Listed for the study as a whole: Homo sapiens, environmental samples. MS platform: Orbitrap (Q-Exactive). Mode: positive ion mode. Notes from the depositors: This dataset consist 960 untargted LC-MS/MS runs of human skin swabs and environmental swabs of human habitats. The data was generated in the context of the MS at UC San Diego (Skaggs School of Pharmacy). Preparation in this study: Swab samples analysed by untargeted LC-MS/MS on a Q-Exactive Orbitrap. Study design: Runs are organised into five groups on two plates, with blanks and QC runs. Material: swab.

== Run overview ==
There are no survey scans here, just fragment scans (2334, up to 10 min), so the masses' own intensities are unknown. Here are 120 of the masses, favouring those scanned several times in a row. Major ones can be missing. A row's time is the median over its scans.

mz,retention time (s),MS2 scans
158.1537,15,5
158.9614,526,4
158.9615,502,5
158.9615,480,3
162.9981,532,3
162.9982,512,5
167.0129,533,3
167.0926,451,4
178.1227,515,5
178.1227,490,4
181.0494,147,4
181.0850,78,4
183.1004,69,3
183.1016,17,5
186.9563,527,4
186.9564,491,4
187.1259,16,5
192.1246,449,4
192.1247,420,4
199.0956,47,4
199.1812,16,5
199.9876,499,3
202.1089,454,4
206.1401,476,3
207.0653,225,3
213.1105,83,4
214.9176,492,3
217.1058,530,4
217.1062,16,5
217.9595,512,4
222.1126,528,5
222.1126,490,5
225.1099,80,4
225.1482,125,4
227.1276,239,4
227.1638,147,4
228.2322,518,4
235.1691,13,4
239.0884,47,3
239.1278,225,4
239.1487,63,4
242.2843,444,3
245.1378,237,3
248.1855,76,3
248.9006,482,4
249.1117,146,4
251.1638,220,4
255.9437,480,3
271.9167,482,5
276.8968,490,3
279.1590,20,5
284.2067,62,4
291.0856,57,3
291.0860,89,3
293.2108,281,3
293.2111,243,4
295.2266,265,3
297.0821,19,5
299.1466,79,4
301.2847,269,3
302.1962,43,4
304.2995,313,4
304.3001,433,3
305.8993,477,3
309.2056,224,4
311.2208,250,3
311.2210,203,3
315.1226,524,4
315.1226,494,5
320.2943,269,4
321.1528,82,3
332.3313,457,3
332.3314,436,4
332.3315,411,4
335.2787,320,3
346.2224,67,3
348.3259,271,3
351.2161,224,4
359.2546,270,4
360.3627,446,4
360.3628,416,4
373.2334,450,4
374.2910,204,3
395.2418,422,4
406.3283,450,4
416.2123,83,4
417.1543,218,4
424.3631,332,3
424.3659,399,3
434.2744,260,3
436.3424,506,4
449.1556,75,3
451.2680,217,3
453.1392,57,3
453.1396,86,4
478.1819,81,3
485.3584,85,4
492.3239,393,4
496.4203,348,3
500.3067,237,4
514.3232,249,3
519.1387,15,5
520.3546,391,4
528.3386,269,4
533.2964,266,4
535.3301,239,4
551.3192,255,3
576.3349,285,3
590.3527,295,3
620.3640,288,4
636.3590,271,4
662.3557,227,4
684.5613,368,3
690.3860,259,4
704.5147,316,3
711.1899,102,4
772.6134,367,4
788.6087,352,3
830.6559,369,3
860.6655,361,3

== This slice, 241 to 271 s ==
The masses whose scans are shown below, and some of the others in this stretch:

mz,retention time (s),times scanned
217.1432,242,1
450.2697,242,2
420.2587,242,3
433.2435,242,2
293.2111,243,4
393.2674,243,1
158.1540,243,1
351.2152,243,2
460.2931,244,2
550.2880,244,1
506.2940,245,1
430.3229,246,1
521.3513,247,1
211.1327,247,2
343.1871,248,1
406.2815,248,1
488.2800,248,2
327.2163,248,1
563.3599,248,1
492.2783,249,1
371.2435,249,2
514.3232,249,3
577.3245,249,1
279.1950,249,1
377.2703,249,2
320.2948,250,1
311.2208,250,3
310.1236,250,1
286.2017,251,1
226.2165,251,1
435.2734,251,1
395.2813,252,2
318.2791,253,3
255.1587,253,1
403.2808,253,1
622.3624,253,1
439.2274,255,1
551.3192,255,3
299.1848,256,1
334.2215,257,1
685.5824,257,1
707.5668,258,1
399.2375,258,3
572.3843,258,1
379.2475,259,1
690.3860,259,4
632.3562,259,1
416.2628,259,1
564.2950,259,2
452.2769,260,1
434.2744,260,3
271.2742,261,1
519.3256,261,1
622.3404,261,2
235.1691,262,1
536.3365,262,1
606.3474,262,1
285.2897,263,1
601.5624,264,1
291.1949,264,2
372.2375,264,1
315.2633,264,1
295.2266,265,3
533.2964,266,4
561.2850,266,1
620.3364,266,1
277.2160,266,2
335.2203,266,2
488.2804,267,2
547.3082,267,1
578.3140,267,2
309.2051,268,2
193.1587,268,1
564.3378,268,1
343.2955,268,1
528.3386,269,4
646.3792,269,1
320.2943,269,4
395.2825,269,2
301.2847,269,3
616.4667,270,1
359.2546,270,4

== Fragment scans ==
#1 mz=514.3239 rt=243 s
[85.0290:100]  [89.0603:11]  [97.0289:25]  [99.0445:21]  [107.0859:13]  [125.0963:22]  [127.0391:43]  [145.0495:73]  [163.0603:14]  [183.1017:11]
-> Ion formula probably C24H44N5O7+. The call may need more than this one scan.

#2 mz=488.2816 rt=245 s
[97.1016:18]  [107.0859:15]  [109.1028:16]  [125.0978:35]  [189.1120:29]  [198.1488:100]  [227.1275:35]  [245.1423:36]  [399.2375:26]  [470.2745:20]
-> Fragments with one fitting formula: 107.0859 C8H11+, 97.1016 C7H13+. No confident formula. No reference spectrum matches.

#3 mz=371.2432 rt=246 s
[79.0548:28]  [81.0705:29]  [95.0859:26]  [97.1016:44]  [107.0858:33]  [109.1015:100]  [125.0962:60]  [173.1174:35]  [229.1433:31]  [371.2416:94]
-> Ion formula probably C20H35O6+. This scan alone may not settle the call.

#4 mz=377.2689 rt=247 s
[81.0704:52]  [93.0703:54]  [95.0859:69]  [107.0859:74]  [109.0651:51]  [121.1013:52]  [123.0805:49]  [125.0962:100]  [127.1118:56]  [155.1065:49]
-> Ion formula probably C23H37O4+. This scan alone may not settle the call.

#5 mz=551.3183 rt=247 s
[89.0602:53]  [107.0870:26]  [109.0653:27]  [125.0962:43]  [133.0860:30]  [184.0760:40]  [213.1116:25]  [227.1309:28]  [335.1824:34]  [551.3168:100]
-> Fragments with one fitting formula: 125.0962 C8H13O+, 109.0653 C7H9O+, 89.0602 C4H9O2+. Tentative formulas, best first: C25H47N2O11+, score 0.41. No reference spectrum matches.

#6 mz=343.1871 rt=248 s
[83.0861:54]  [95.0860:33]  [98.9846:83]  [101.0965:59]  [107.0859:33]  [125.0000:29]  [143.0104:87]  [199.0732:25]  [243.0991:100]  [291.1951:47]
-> Fragments with one fitting formula: 107.0859 C8H11+, 101.0965 C6H13O+, 95.0860 C7H11+, 83.0861 C6H11+. Tentative formulas, best first: C14H32O7P+, score 0.12. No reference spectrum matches.

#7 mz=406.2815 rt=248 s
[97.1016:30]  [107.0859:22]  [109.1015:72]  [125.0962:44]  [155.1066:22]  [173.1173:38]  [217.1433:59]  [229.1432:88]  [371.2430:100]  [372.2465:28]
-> Fragments with one fitting formula: 125.0962 C8H13O+, 109.1015 C8H13+, 107.0859 C8H11+, 97.1016 C7H13+. Tentative formulas, best first: C20H40NO7+, score 0.26. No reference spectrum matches.

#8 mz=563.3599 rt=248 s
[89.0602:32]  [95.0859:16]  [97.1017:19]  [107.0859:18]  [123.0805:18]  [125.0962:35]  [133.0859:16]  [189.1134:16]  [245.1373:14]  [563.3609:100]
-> Fragments with one fitting formula: 125.0962 C8H13O+, 123.0805 C8H11O+, 107.0859 C8H11+, 97.1017 C7H13+, 89.0602 C4H9O2+. No confident formula. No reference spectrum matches.

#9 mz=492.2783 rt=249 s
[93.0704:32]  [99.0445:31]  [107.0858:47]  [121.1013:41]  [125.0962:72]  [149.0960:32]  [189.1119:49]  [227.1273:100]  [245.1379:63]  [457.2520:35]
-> Fragments with one fitting formula: 125.0962 C8H13O+, 121.1013 C9H13+, 107.0858 C8H11+, 99.0445 C5H7O2+, 93.0704 C7H9+. No confident formula. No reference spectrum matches.

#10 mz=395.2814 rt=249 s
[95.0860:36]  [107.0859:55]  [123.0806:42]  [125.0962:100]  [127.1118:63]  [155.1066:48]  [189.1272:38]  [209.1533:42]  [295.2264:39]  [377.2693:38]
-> Fragments with one fitting formula: 127.1118 C8H15O+, 125.0962 C8H13O+, 123.0806 C8H11O+, 107.0859 C8H11+, 95.0860 C7H11+. Tentative formulas, best first: C20H43O5S+, score 0.08. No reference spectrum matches.

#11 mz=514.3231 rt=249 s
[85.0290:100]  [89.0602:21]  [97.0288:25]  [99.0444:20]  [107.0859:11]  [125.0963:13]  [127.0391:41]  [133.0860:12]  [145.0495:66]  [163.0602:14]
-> Ion formula probably C23H48NO11+.

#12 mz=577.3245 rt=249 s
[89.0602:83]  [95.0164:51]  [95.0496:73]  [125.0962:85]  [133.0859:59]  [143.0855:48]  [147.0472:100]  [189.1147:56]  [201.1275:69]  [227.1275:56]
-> Fragments with one fitting formula: 143.0855 C11H11+, 125.0962 C8H13O+, 95.0496 C6H7O+, 89.0602 C4H9O2+. No confident formula. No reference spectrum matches.

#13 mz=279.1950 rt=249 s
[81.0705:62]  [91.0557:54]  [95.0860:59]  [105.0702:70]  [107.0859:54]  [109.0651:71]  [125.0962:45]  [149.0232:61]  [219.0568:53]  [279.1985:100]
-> C17H27O3+; most likely C17H26O3 as [M+H]+. No structure assigned.

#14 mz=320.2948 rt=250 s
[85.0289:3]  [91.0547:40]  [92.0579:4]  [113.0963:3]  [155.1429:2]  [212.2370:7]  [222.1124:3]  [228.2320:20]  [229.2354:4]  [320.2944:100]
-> C21H38NO+; most likely C21H38NO as [M]+. No structure assigned.
Candidates for C21H38NO [M]+, with the chance of each: benzyl-(12-hydroxydodecyl)-dimethylazanium, C[N+](C)(CCCCCCCCCCCCO)Cc1ccccc1: 0.48; benzyl-(2-hydroxydodecyl)-dimethylazanium, CCCCCCCCCCC(O)C[N+](C)(C)Cc1ccccc1: 0.12; benzyl-(11-hydroxydodecyl)-dimethylazanium, CC(O)CCCCCCCCCC[N+](C)(C)Cc1ccccc1: 0.10; something else: 0.30

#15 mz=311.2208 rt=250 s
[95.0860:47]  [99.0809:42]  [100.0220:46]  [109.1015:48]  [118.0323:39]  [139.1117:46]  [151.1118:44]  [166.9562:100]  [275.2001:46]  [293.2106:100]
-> Neutral losses: H2O to 293.2106, 2 H2O to 275.2001. Ion formula probably C18H31O4+.

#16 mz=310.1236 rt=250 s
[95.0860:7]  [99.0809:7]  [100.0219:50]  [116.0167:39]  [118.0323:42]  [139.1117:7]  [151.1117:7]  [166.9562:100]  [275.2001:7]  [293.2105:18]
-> Fragments with one fitting formula: 99.0809 C6H11O+, 95.0860 C7H11+. No confident formula. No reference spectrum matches.

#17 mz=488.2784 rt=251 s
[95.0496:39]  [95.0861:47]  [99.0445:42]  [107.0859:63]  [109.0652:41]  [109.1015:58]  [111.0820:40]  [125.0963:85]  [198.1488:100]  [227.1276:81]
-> Fragments with one fitting formula: 125.0963 C8H13O+, 109.1015 C8H13+, 107.0859 C8H11+, 99.0445 C5H7O2+, 95.0861 C7H11+. Tentative formulas, best first: C31H38NO4+, score 0.55. The first would be C31H37NO4 as [M+H]+. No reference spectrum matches.

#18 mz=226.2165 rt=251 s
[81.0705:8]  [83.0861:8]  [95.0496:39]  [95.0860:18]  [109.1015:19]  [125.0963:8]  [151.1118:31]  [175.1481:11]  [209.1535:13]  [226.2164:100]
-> Ion formula probably C14H28NO+. This scan alone may not settle the call.

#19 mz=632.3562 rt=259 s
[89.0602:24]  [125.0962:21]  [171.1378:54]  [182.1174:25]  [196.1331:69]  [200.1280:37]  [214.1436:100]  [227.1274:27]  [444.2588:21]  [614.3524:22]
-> Fragments with one fitting formula: 125.0962 C8H13O+, 89.0602 C4H9O2+. No confident formula. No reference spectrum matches.

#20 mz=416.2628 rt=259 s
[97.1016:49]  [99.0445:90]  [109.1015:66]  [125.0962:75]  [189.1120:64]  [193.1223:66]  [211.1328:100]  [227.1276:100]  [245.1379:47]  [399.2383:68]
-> Neutral losses: NH3 to 399.2383. C21H38NO7+; most likely C21H34O7 as [M+NH4]+. No structure assigned.

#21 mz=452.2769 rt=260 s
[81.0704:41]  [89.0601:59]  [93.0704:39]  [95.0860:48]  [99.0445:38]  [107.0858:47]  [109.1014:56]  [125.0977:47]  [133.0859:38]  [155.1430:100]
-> Fragments with one fitting formula: 109.1014 C8H13+, 107.0858 C8H11+, 95.0860 C7H11+, 89.0601 C4H9O2+, 81.0704 C6H9+. Tentative formulas, best first: C21H43NO7P+, score 0.45. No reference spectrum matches.

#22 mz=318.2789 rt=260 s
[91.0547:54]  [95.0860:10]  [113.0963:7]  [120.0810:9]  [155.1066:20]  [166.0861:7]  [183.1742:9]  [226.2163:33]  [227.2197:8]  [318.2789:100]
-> C21H36NO+; most likely C21H36NO as [M]+. No structure assigned.
Candidates for C21H36NO [M]+, with the chance of each: CC(=O)CCCCCCCCCC[N+](C)(C)Cc1ccccc1 (in silico): 0.10; something else: 0.90

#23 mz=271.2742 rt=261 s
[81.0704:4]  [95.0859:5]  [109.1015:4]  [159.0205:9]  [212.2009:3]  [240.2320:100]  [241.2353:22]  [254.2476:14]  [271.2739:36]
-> C16H35N2O+; most likely C16H34N2O as [M+H]+. No structure assigned.
Candidates for C16H34N2O [M+H]+, with the chance of each: N-[3-(methylamino)propyl]dodecanamide, CCCCCCCCCCCC(=O)NCCCNC: 0.25; something else: 0.75

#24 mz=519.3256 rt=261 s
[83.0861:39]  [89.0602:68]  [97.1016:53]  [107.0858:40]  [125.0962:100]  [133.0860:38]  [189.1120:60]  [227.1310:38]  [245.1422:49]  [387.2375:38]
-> Fragments with one fitting formula: 125.0962 C8H13O+, 107.0858 C8H11+, 97.1016 C7H13+, 89.0602 C4H9O2+, 83.0861 C6H11+. Tentative formulas, best first: C25H47N2O9+, score 0.22. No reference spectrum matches.

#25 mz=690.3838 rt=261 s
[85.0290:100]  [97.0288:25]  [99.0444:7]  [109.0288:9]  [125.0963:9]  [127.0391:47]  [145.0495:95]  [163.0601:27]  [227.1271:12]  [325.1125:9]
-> Fragments with one fitting formula: 127.0391 C6H7O3+, 125.0963 C8H13O+, 109.0288 C6H5O2+, 97.0288 C5H5O2+, 85.0290 C4H5O2+. Tentative formulas, best first: C37H56NO11+, score 0.50. The first would be C37H52O11 as [M+NH4]+. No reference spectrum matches.

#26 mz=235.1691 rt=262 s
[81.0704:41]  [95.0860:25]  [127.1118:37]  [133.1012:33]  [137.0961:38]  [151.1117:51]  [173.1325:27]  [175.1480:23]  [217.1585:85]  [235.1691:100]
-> Composition C15H23O2+; not identified further.

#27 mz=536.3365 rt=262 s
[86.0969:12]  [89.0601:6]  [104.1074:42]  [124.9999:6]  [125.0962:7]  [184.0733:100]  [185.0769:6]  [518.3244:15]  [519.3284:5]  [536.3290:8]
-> Tentatively the lipid LPC 18:2;O (C26H50NO8P, [M+H]+).

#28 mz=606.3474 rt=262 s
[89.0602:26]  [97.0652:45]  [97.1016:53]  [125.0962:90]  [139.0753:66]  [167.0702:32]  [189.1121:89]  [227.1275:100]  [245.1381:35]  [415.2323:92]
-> Ion formula probably C29H52NO12+.

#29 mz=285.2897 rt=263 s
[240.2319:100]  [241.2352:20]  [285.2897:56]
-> Neutral losses: C2H7N to 240.2319. [M+H]+ of C17H36N2O; probably N-[3-(Dimethylamino)propyl]dodecanamide, CCCCCCCCCCCC(=O)NCCCN(C)C or a near isomer.

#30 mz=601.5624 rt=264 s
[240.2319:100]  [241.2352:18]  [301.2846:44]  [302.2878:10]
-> Ion formula probably C34H73N4O4+.

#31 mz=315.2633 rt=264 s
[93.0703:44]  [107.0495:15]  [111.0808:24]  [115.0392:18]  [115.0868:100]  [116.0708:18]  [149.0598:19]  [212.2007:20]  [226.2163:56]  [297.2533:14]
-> C17H35N2O3+; most likely C17H34N2O3 as [M+H]+. No structure assigned.

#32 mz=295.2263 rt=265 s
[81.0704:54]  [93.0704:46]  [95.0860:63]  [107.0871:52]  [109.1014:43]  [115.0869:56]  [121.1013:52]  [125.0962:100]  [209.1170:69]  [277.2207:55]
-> C18H31O3+; most likely C18H30O3 as [M+H]+. No structure assigned.

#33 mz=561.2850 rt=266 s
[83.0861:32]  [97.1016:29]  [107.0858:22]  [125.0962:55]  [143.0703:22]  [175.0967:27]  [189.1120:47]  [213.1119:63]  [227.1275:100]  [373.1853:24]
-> Fragments with one fitting formula: 143.0703 C7H11O3+, 125.0962 C8H13O+, 107.0858 C8H11+, 97.1016 C7H13+, 83.0861 C6H11+. No confident formula. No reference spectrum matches.

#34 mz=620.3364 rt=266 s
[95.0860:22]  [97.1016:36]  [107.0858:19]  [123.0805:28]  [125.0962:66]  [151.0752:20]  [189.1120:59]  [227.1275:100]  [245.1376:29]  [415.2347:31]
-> Ion formula probably C30H51O13+. The selected precursor is its M+1 isotope peak.

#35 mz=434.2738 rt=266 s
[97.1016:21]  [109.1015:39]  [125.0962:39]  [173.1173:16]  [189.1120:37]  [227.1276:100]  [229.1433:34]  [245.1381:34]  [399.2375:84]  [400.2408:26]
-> Neutral losses: H2O + NH3 to 399.2375. C21H40NO8+; most likely C21H36O8 as [M+NH4]+. No structure assigned.

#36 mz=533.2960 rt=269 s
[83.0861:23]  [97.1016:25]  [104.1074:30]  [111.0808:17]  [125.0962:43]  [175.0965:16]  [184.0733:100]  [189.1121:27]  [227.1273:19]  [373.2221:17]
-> Fragments with one fitting formula: 125.0962 C8H13O+, 111.0808 C7H11O+, 104.1074 C5H14NO+, 97.1016 C7H13+, 83.0861 C6H11+. No confident formula. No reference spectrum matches.

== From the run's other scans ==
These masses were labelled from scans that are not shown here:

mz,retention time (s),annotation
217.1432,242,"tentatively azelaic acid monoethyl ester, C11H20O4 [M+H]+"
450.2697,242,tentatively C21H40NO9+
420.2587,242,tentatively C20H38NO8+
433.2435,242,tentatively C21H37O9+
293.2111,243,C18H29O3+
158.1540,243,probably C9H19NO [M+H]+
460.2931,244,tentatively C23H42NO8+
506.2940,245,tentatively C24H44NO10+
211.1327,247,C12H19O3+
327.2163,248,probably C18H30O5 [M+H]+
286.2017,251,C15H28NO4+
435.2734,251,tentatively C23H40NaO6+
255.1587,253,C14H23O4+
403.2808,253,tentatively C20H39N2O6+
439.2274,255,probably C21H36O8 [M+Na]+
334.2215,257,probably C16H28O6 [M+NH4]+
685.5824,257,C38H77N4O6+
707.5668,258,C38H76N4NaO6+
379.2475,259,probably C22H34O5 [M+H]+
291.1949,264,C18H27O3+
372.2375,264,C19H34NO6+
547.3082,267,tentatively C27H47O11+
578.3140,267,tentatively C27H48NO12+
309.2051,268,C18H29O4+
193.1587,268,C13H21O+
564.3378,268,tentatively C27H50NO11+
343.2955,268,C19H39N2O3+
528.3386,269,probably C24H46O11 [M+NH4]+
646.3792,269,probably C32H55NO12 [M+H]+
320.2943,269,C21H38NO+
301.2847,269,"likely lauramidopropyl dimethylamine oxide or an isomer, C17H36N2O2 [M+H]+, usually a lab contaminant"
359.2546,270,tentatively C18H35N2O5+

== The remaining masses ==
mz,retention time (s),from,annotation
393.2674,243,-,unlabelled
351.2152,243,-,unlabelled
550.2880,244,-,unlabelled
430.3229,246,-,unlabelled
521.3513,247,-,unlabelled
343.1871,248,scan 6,unlabelled
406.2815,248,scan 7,unlabelled
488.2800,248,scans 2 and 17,unlabelled
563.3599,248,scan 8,unlabelled
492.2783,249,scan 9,unlabelled
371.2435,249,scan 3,tentatively C20H35O6+
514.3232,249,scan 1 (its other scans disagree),tentatively C24H44N5O7+
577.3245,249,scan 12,unlabelled
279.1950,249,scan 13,probably C17H26O3 [M+H]+
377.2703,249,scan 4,tentatively C23H37O4+
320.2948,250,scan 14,probably C21H38NO [M]+
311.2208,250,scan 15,tentatively C18H31O4+
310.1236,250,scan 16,unlabelled
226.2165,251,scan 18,tentatively C14H28NO+
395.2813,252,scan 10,unlabelled
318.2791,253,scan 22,probably C21H36NO [M]+
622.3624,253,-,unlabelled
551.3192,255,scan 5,unlabelled
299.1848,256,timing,probably [M+H-H2O]+ of the molecule that gives 334.2215 (C16H28O6)
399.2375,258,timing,probably [M+H-H2O]+ of the molecule that gives 434.2744 (C21H36O8)
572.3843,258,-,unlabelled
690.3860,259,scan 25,unlabelled
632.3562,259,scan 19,unlabelled
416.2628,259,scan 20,probably C21H34O7 [M+NH4]+
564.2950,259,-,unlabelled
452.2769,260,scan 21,unlabelled
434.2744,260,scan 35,probably C21H36O8 [M+NH4]+
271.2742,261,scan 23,probably C16H34N2O [M+H]+
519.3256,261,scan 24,unlabelled
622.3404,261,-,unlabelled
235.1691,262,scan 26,C15H23O2+
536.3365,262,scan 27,"tentatively LPC 18:2;O, C26H50NO8P [M+H]+"
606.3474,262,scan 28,tentatively C29H52NO12+
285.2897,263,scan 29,"likely N-[3-(Dimethylamino)propyl]dodecanamide or an isomer, C17H36N2O [M+H]+, usually a lab contaminant"
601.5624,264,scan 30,tentatively C34H73N4O4+
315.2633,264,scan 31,probably C17H34N2O3 [M+H]+
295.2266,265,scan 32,probably C18H30O3 [M+H]+
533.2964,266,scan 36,unlabelled
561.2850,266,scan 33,unlabelled
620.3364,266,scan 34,perhaps an isotope peak of C30H51O13+
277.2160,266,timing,probably [M+H-H2O]+ of the molecule that gives 295.2266 (C18H30O3)
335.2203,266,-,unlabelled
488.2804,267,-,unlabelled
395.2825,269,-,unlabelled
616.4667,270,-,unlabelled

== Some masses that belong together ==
- At 257 s, 2 masses probably come from one molecule, C16H28O6: 334.2215 [M+NH4]+ and 299.1848 [M+H-H2O]+.
- At 260 s, 2 masses probably come from one molecule, C21H36O8: 434.2744 [M+NH4]+ and 399.2375 [M+H-H2O]+.
- At 265 s, 2 masses probably come from one molecule, C18H30O3: 295.2266 [M+H]+ and 277.2160 [M+H-H2O]+.